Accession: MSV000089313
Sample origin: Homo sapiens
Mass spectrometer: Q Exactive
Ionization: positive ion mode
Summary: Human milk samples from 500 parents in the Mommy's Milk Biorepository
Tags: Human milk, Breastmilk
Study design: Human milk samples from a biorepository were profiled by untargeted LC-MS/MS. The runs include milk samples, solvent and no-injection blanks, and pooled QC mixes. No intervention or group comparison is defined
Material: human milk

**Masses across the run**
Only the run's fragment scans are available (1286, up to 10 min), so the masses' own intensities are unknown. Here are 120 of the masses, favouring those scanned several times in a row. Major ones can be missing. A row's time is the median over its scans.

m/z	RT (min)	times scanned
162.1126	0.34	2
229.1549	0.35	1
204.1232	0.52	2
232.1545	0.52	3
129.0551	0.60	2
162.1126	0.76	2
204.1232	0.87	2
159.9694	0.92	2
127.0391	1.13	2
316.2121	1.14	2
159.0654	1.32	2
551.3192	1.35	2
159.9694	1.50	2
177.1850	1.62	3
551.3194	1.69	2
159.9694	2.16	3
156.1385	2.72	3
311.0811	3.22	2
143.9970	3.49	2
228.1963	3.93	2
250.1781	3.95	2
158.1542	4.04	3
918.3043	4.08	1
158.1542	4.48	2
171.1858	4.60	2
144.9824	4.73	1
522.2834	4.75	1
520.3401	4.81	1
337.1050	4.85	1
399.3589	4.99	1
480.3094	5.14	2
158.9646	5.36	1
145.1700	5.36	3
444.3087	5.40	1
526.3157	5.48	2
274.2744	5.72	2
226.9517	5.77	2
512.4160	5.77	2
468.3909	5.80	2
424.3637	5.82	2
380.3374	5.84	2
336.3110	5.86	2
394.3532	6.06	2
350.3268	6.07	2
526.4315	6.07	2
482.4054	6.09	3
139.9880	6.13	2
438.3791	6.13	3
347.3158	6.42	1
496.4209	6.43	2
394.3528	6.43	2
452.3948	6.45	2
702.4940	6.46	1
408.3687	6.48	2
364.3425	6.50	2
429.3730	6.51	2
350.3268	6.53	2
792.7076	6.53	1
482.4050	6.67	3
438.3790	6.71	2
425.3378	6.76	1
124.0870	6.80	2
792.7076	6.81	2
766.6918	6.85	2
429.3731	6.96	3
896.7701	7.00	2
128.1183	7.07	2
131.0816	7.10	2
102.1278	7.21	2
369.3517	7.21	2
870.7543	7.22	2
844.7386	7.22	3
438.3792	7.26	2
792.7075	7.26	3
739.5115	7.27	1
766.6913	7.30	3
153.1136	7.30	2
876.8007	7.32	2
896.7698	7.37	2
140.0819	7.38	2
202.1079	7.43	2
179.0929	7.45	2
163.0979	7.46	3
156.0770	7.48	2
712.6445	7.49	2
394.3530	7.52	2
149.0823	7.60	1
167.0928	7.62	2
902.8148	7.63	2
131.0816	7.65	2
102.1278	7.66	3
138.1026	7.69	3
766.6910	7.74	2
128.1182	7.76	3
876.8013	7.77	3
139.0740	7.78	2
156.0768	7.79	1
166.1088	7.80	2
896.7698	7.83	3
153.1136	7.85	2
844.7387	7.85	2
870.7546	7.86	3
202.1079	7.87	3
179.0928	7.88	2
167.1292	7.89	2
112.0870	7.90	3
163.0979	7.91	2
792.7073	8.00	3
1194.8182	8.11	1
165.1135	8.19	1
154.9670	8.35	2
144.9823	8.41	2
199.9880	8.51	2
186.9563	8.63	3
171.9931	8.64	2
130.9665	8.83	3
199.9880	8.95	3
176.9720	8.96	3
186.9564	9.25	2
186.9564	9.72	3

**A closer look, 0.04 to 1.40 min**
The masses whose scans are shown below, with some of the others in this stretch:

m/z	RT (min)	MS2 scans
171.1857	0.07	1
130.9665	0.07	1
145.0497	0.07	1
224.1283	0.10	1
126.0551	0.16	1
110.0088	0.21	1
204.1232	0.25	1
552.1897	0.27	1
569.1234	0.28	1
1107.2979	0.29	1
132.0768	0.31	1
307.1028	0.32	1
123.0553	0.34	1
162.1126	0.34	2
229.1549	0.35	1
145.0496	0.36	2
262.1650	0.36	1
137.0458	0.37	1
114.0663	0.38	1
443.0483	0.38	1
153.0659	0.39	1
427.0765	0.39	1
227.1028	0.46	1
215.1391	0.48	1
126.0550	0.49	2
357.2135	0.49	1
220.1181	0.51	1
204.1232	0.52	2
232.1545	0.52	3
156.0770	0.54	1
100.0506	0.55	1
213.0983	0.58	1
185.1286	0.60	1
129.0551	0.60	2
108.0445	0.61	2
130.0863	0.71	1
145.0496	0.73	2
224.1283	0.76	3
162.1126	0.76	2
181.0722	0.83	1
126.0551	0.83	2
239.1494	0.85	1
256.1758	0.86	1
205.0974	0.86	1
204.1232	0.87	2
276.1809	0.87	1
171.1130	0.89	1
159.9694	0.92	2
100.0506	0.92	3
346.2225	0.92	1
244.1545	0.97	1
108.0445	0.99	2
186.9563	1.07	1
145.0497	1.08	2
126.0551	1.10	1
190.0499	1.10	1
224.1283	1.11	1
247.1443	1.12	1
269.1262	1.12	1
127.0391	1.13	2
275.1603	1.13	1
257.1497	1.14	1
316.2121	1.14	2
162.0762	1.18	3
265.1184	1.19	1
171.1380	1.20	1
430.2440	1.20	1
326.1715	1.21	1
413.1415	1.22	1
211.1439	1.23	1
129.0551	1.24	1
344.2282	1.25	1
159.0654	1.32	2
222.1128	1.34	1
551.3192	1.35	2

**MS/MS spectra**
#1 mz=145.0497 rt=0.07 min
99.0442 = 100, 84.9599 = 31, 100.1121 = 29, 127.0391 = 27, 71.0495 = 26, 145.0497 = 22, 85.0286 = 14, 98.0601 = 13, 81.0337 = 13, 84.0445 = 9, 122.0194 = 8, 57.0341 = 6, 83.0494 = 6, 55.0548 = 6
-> The ion is C6H9O4+. Confidence 1.00.

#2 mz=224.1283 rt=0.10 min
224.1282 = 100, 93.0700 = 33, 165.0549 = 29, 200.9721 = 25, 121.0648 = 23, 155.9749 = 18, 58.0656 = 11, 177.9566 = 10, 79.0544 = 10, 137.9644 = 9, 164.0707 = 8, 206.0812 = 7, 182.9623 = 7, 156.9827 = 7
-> The ion is C12H18NO3+. Confidence 1.00.

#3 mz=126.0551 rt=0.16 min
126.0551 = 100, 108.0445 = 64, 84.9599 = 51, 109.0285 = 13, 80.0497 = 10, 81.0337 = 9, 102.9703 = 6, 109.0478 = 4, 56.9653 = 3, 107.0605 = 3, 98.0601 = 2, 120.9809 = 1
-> C6H8NO2+; most likely C6H7NO2 as [M+H]+. No structure assigned. Confidence 0.96. Likely class: Phenols.
Ranked candidates for C6H7NO2 [M+H]+: 0.11 4-aminobenzene-1,3-diol, Nc1ccc(O)cc1O; 0.11 4-Aminocatechol, Nc1ccc(O)c(O)c1; 0.07 3-aminobenzene-1,2-diol, Nc1cccc(O)c1O; 0.05 2-aminobenzene-1,3-diol, Nc1c(O)cccc1O; 0.04 aminohydroquinone, Nc1cc(O)ccc1O; 0.62 something else

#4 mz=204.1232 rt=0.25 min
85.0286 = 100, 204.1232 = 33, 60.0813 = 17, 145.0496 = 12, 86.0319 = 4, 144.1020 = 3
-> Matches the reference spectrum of Acetylcarnitine. Formula C9H18NO4, ion [M]+, structure CC(=O)OC(CC(=O)O)C[N+](C)(C)C. In shorthand, CAR 2:0.

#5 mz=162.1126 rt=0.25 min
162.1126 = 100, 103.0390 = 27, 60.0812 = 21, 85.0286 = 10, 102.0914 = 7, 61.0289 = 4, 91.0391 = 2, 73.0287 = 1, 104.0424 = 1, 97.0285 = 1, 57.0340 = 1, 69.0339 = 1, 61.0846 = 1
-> The ion is C7H16NO3+. Confidence 1.00.

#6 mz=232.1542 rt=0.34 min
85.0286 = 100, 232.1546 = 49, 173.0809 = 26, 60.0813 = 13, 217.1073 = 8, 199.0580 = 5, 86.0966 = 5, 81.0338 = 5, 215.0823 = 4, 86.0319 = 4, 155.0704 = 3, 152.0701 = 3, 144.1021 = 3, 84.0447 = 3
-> Lipid CAR 4:0 (C11H21NO4, [M+H]+), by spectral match. Branching and the place of the chain on the backbone are not determined.

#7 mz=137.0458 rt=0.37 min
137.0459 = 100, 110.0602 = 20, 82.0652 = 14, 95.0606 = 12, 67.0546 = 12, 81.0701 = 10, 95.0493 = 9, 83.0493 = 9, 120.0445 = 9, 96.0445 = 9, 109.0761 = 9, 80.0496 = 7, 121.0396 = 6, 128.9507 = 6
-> Best ion formula, uncertain: C5H5N4O+. The call may need more than this one scan.

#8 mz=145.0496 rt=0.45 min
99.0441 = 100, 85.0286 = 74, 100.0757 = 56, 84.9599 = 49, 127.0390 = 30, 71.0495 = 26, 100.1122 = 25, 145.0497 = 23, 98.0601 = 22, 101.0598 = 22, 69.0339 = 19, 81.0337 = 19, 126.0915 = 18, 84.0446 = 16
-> The ion is C6H9O4+. Confidence 1.00.

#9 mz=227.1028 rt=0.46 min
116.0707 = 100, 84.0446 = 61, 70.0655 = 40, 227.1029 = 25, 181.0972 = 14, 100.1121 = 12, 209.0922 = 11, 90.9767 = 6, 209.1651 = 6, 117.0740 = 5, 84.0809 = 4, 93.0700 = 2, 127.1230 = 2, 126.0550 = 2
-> Level 2: PyroGlu-Pro | C10H14N2O4 | [M+H]+ | O=C1CCC(C(=O)N2CCCC2C(=O)O)N1 A positional isomer or stereoisomer could give the same spectrum.

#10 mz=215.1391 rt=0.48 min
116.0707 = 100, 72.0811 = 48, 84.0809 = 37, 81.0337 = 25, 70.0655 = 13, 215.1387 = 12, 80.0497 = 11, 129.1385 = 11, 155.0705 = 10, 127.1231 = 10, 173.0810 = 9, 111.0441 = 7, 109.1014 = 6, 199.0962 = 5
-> Peaks explained: 116.0707 C5H10NO2+, 72.0811 C4H10N+. C10H19N2O3+; most likely C10H18N2O3 as [M+H]+. No structure assigned. Confidence 0.92. Likely class: Carboxylic acids and derivatives.

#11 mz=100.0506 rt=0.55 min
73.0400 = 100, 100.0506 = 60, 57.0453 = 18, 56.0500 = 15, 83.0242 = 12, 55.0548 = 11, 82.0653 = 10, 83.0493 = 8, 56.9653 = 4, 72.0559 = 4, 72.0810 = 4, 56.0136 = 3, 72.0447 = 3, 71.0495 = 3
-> C3H6N3O+; most likely C3H5N3O as [M+H]+. No structure assigned. Confidence 0.98.
Ranked candidates for C3H5N3O [M+H]+: 0.13 cyanomethylurea, N#CCNC(N)=O; 0.07 5-amino-1H-imidazol-4-ol, Nc1[nH]cnc1O; 0.06 N=C1OC(=N)C1N (in silico); 0.05 4-amino-1,3-dihydroimidazol-2-one, Nc1c[nH]c(=O)[nH]1; 0.05 2,5-dihydro-1H-1,3,5-triazin-6-one, O=C1NC=NCN1; 0.64 something else

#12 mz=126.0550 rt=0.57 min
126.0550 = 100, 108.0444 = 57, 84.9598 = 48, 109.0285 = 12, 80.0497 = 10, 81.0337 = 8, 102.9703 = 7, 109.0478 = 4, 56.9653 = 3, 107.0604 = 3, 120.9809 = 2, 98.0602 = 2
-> Fragment formulas: 109.0285 C6H5O2+, 108.0444 C6H6NO+, 81.0337 C5H5O+, 80.0497 C5H6N+. C6H8NO2+; most likely C6H7NO2 as [M+H]+. No structure assigned. Confidence 0.96.
Ranked candidates for C6H7NO2 [M+H]+: 0.11 4-aminobenzene-1,3-diol, Nc1ccc(O)cc1O; 0.11 4-Aminocatechol, Nc1ccc(O)c(O)c1; 0.07 3-aminobenzene-1,2-diol, Nc1cccc(O)c1O; 0.05 2-aminobenzene-1,3-diol, Nc1c(O)cccc1O; 0.04 aminohydroquinone, Nc1cc(O)ccc1O; 0.62 something else

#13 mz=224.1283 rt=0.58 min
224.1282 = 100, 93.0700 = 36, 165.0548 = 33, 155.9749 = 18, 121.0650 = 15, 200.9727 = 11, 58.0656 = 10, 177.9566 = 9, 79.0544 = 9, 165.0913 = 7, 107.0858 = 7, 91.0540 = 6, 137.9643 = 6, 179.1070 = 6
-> The ion is C12H18NO3+. Confidence 1.00.

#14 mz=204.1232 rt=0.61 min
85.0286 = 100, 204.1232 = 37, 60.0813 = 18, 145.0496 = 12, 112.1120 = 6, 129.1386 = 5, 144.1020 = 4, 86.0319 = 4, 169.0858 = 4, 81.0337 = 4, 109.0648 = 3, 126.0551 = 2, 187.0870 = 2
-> [M]+ of Acetylcarnitine (C9H18NO4); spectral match. CC(=O)OC(CC(=O)O)C[N+](C)(C)C

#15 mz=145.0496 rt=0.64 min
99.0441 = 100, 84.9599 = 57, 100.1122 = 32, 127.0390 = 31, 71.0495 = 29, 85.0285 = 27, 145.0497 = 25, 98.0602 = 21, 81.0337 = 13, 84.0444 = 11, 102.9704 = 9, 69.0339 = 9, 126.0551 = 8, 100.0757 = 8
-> The ion is C6H9O4+. Confidence 1.00.

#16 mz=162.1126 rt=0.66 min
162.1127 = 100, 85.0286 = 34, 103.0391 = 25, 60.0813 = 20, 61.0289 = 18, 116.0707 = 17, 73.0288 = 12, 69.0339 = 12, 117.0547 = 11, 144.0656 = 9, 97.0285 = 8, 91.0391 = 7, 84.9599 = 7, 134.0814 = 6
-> The ion is C7H16NO3+. Confidence 1.00.

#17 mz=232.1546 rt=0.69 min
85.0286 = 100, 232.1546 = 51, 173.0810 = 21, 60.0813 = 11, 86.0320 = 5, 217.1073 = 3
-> Neutral losses: C3H9N (trimethylamine) to 173.0810. Marker ions: 85.0286 acylcarnitine marker, 60.0813 protonated trimethylamine. C11H21NO4, seen as [M+H]+: CAR 4:0.

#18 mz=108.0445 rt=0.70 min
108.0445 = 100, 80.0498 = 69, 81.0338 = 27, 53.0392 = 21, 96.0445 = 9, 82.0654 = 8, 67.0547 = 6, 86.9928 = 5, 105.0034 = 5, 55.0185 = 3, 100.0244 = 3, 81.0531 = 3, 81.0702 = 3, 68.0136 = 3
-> The ion is C6H6NO+. Confidence 0.99.
Ranked candidates: 0.18 3-amino-4-hydroxycyclohexa-2,5-dien-1-one, NC1=CC(=O)C=CC1O as [M+H-H2O]+; 0.05 Pyridine-3-carbaldehyde, O=Cc1cccnc1 as [M+H]+; 0.77 something else

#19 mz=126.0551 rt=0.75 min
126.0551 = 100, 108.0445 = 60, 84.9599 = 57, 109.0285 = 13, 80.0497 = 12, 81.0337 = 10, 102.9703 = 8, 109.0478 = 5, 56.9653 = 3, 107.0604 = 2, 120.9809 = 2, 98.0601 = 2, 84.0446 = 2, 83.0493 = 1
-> C6H8NO2+; most likely C6H7NO2 as [M+H]+. No structure assigned. Confidence 0.96.
Ranked candidates for C6H7NO2 [M+H]+: 0.11 4-aminobenzene-1,3-diol, Nc1ccc(O)cc1O; 0.11 4-Aminocatechol, Nc1ccc(O)c(O)c1; 0.07 3-aminobenzene-1,2-diol, Nc1cccc(O)c1O; 0.05 2-aminobenzene-1,3-diol, Nc1c(O)cccc1O; 0.04 aminohydroquinone, Nc1cc(O)ccc1O; 0.62 something else

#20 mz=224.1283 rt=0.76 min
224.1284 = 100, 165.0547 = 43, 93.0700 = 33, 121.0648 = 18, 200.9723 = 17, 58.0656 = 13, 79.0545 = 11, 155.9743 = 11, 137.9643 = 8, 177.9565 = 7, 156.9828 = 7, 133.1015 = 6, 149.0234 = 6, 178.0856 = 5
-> The ion is C12H18NO3+. Confidence 1.00.

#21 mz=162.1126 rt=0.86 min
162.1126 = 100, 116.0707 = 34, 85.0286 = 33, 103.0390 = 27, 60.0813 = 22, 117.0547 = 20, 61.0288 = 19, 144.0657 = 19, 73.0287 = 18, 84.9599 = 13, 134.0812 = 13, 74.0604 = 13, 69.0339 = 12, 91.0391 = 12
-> The ion is C7H16NO3+. Confidence 1.00.

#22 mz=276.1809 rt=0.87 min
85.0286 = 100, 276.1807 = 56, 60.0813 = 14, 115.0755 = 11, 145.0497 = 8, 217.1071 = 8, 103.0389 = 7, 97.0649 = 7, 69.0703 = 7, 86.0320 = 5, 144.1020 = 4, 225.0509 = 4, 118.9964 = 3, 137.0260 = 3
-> Fragment formulas: 217.1071 C10H17O5+, 145.0497 C6H9O4+, 115.0755 C6H11O2+, 103.0389 C4H7O3+, 85.0286 C4H5O2+, 60.0813 C3H10N+. [M+H]+ of CAR 6:0;O, C13H25NO5 (rule-based lipid annotation).

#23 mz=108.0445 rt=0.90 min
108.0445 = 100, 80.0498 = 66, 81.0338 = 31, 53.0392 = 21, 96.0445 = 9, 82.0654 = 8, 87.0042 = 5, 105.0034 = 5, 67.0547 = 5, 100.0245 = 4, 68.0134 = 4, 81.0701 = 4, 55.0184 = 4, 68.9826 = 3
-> The ion is C6H6NO+. Confidence 0.99.
Ranked candidates: 0.18 3-amino-4-hydroxycyclohexa-2,5-dien-1-one, NC1=CC(=O)C=CC1O as [M+H-H2O]+; 0.05 Pyridine-3-carbaldehyde, O=Cc1cccnc1 as [M+H]+; 0.77 something else

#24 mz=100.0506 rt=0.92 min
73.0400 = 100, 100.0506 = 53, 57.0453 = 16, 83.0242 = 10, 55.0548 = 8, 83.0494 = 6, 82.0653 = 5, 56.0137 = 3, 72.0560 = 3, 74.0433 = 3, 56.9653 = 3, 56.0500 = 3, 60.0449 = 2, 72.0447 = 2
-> Fragments: 83.0242 C3H3N2O+, 73.0400 C2H5N2O+, 57.0453 C2H5N2+. C3H6N3O+; most likely C3H5N3O as [M+H]+. No structure assigned. Confidence 0.98.
Ranked candidates for C3H5N3O [M+H]+: 0.13 cyanomethylurea, N#CCNC(N)=O; 0.07 5-amino-1H-imidazol-4-ol, Nc1[nH]cnc1O; 0.06 N=C1OC(=N)C1N (in silico); 0.05 4-amino-1,3-dihydroimidazol-2-one, Nc1c[nH]c(=O)[nH]1; 0.05 2,5-dihydro-1H-1,3,5-triazin-6-one, O=C1NC=NCN1; 0.64 something else

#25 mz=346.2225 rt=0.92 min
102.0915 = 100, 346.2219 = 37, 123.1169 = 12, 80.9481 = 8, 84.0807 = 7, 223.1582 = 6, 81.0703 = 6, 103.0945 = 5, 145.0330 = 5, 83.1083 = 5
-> C17H32NO6+; most likely C17H31NO6 as [M+H]+. No structure assigned. Confidence 0.97.
Ranked candidates for C17H31NO6 [M+H]+: 0.16 CC1(C)CC(OC(=O)CCC(=O)OCCO)CC(C)(C)N1CCO (in silico); 0.05 CC1(C)CC(OCCOC(=O)CCC(=O)O)CC(C)(C)N1CCO (in silico); 0.79 something else

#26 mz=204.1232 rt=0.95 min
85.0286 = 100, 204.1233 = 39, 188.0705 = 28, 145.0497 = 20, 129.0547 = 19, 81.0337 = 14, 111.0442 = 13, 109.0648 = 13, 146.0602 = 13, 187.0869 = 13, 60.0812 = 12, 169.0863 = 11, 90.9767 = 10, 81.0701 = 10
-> Assigned product ions: 145.0497 C6H9O4+, 129.0547 C6H9O3+, 111.0442 C6H7O2+, 109.0648 C7H9O+, 85.0286 C4H5O2+, 81.0337 C5H5O+. The ion is C9H18NO4+. Confidence 1.00.

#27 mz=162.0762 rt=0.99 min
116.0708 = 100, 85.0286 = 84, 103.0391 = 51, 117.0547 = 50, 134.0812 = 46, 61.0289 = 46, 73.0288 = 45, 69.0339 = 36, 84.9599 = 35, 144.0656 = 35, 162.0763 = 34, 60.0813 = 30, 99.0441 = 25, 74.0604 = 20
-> Assigned product ions: 116.0708 C5H10NO2+, 85.0286 C4H5O2+. The ion is C6H12NO4+. Confidence 1.00.

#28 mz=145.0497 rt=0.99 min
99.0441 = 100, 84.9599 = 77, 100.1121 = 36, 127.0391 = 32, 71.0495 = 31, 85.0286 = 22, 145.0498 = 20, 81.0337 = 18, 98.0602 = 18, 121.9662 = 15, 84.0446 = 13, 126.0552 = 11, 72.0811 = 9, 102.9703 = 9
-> The ion is C6H9O4+. Confidence 1.00.

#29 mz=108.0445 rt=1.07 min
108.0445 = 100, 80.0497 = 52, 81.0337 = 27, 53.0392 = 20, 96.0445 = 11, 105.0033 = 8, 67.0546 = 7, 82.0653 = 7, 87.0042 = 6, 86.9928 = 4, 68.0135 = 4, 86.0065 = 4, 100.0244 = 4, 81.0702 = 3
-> Peaks explained: 81.0337 C5H5O+, 80.0497 C5H6N+. The ion is C6H6NO+. Confidence 0.99.
Ranked candidates: 0.18 3-amino-4-hydroxycyclohexa-2,5-dien-1-one, NC1=CC(=O)C=CC1O as [M+H-H2O]+; 0.05 Pyridine-3-carbaldehyde, O=Cc1cccnc1 as [M+H]+; 0.77 something else

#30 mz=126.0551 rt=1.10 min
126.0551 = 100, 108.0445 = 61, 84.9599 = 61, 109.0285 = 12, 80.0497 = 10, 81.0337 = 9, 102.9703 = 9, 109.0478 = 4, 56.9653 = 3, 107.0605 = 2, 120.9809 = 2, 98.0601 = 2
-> Peaks explained: 109.0285 C6H5O2+, 108.0445 C6H6NO+. C6H8NO2+; most likely C6H7NO2 as [M+H]+. No structure assigned. Confidence 0.96.
Ranked candidates for C6H7NO2 [M+H]+: 0.11 4-aminobenzene-1,3-diol, Nc1ccc(O)cc1O; 0.11 4-Aminocatechol, Nc1ccc(O)c(O)c1; 0.07 3-aminobenzene-1,2-diol, Nc1cccc(O)c1O; 0.05 2-aminobenzene-1,3-diol, Nc1c(O)cccc1O; 0.04 aminohydroquinone, Nc1cc(O)ccc1O; 0.62 something else

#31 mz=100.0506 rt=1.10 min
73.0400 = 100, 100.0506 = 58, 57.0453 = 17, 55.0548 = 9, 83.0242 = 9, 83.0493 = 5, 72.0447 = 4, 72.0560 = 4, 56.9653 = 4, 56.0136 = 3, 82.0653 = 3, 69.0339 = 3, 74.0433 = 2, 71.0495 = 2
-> C3H6N3O+; most likely C3H5N3O as [M+H]+. No structure assigned. Confidence 0.98.
Ranked candidates for C3H5N3O [M+H]+: 0.13 cyanomethylurea, N#CCNC(N)=O; 0.07 5-amino-1H-imidazol-4-ol, Nc1[nH]cnc1O; 0.06 N=C1OC(=N)C1N (in silico); 0.05 4-amino-1,3-dihydroimidazol-2-one, Nc1c[nH]c(=O)[nH]1; 0.05 2,5-dihydro-1H-1,3,5-triazin-6-one, O=C1NC=NCN1; 0.64 something else

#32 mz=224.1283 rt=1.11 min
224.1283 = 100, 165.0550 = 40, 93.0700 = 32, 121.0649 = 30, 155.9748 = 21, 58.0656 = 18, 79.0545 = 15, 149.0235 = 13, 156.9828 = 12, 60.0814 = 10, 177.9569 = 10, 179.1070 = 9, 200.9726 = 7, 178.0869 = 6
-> Assigned product ions: 165.0550 C9H9O3+, 121.0649 C8H9O+, 93.0700 C7H9+. The ion is C12H18NO3+. Confidence 1.00.

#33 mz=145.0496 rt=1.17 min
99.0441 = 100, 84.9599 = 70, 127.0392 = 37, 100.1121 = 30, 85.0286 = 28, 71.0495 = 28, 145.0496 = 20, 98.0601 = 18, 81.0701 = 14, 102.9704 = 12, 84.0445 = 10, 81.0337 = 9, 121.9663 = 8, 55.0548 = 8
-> Assigned ions: 127.0392 C6H7O3+, 99.0441 C5H7O2+, 85.0286 C4H5O2+. The ion is C6H9O4+. Confidence 1.00.

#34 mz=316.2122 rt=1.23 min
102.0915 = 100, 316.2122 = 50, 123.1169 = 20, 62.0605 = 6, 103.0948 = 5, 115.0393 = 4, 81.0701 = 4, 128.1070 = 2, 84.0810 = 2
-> Fragments: 123.1169 C9H15+, 115.0393 C5H7O3+, 102.0915 C5H12NO+, 62.0605 C2H8NO+. C16H30NO5+; most likely C16H29NO5 as [M+H]+. No structure assigned. Confidence 0.91.
Ranked candidates for C16H29NO5 [M+H]+: 0.11 COC(=O)CCC(=O)OCCN1C(C)(C)CC(O)CC1(C)C; 0.03 CC1(C)CC(OC(=O)CCCC(=O)O)CC(C)(C)N1CCO (in silico); 0.03 COC(=O)CCC(=O)OC1CC(C)(C)N(CCO)C(C)(C)C1 (in silico); 0.83 something else

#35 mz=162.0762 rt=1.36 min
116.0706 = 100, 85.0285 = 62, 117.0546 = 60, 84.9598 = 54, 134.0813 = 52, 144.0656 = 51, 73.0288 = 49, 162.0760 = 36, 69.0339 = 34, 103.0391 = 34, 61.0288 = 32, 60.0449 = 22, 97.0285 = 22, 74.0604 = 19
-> The ion is C6H12NO4+. Confidence 1.00.

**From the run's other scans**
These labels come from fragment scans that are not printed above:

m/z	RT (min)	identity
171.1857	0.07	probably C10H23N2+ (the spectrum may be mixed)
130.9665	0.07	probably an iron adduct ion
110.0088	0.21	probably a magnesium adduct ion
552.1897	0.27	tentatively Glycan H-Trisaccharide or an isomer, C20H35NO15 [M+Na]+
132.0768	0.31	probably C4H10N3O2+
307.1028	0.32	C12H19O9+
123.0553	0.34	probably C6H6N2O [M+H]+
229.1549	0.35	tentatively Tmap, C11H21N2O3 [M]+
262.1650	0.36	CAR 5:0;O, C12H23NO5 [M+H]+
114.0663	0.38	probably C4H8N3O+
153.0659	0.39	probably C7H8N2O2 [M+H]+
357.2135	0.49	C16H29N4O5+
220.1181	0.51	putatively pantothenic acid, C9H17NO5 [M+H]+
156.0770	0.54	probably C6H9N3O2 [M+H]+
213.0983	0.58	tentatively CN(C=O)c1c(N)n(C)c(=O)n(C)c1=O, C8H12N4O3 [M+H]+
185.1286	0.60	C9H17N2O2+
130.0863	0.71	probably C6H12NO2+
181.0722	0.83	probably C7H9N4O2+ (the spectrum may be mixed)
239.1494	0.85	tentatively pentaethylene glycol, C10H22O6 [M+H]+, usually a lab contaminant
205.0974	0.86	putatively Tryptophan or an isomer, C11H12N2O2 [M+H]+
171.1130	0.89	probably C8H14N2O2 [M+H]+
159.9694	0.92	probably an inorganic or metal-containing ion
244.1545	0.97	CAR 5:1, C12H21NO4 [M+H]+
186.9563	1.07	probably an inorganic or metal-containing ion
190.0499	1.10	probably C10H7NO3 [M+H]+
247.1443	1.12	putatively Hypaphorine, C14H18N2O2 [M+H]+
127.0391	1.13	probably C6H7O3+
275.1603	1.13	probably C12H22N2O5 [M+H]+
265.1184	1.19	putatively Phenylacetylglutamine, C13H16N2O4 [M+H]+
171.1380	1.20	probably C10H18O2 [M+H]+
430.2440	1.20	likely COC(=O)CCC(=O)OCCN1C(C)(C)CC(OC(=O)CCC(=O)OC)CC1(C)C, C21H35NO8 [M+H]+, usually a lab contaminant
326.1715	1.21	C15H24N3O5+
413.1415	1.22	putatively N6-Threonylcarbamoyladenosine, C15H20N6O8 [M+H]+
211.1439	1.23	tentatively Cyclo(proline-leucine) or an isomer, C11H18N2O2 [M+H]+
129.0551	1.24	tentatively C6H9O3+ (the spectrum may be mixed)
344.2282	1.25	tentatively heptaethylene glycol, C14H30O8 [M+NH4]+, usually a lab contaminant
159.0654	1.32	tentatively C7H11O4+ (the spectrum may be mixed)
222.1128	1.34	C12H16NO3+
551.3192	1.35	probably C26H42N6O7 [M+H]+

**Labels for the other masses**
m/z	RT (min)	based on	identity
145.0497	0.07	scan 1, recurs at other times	C6H9O4+ (perhaps background, or a peak's tail)
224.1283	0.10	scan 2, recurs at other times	C12H18NO3+ (perhaps background, or a peak's tail)
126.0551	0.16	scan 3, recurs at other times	probably C6H7NO2 [M+H]+ (perhaps background, or a peak's tail)
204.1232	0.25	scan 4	putatively Acetylcarnitine, C9H18NO4 [M]+
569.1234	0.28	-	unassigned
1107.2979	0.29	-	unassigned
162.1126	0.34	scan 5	C7H16NO3+
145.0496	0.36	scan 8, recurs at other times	C6H9O4+ (perhaps background, or a peak's tail)
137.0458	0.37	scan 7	tentatively C5H5N4O+
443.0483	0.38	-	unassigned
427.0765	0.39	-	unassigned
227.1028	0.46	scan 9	putatively PyroGlu-Pro, C10H14N2O4 [M+H]+
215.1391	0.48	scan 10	probably C10H18N2O3 [M+H]+
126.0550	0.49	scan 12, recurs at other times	probably C6H7NO2 [M+H]+ (perhaps background, or a peak's tail)
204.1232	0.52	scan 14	putatively Acetylcarnitine, C9H18NO4 [M]+
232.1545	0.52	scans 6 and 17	putatively CAR 4:0, C11H21NO4 [M+H]+
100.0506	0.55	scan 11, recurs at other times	probably C3H5N3O [M+H]+ (perhaps background, or a peak's tail)
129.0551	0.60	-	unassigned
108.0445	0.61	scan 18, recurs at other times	C6H6NO+ (perhaps background, or a peak's tail)
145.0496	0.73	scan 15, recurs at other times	C6H9O4+ (perhaps background, or a peak's tail)
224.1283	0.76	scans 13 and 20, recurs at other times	C12H18NO3+ (perhaps background, or a peak's tail)
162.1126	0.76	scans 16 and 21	C7H16NO3+
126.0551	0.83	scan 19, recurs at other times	probably C6H7NO2 [M+H]+ (perhaps background, or a peak's tail)
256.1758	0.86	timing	probably [M+NH4]+ of the molecule that gives 239.1494 (tentatively pentaethylene glycol), usually a lab contaminant
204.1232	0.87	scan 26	C9H18NO4+
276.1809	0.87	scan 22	CAR 6:0;O, C13H25NO5 [M+H]+
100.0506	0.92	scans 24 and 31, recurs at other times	probably C3H5N3O [M+H]+ (perhaps background, or a peak's tail)
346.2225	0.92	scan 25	probably C17H31NO6 [M+H]+
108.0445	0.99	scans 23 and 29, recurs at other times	C6H6NO+ (perhaps background, or a peak's tail)
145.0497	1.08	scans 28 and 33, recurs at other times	C6H9O4+ (perhaps background, or a peak's tail)
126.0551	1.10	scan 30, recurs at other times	probably C6H7NO2 [M+H]+ (perhaps background, or a peak's tail)
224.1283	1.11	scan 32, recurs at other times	C12H18NO3+ (perhaps background, or a peak's tail)
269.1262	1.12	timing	probably [M+Na]+ of the molecule that gives 247.1443 (putatively Hypaphorine)
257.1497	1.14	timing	probably [M+H-H2O]+ of the molecule that gives 275.1603 (C12H22N2O5)
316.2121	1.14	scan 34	probably C16H29NO5 [M+H]+
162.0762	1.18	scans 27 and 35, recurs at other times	C6H12NO4+ (perhaps background, or a peak's tail)

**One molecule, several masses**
- At 0.85 min, 2 masses probably come from one molecule, tentatively pentaethylene glycol (C10H22O6), usually a lab contaminant: 239.1494 [M+H]+ and 256.1758 [M+NH4]+.
- At 1.12 min, 2 masses probably come from one molecule, putatively Hypaphorine (C14H18N2O2): 247.1443 [M+H]+ and 269.1262 [M+Na]+.
- At 1.13 min, 2 masses probably come from one molecule, C12H22N2O5: 275.1603 [M+H]+ and 257.1497 [M+H-H2O]+.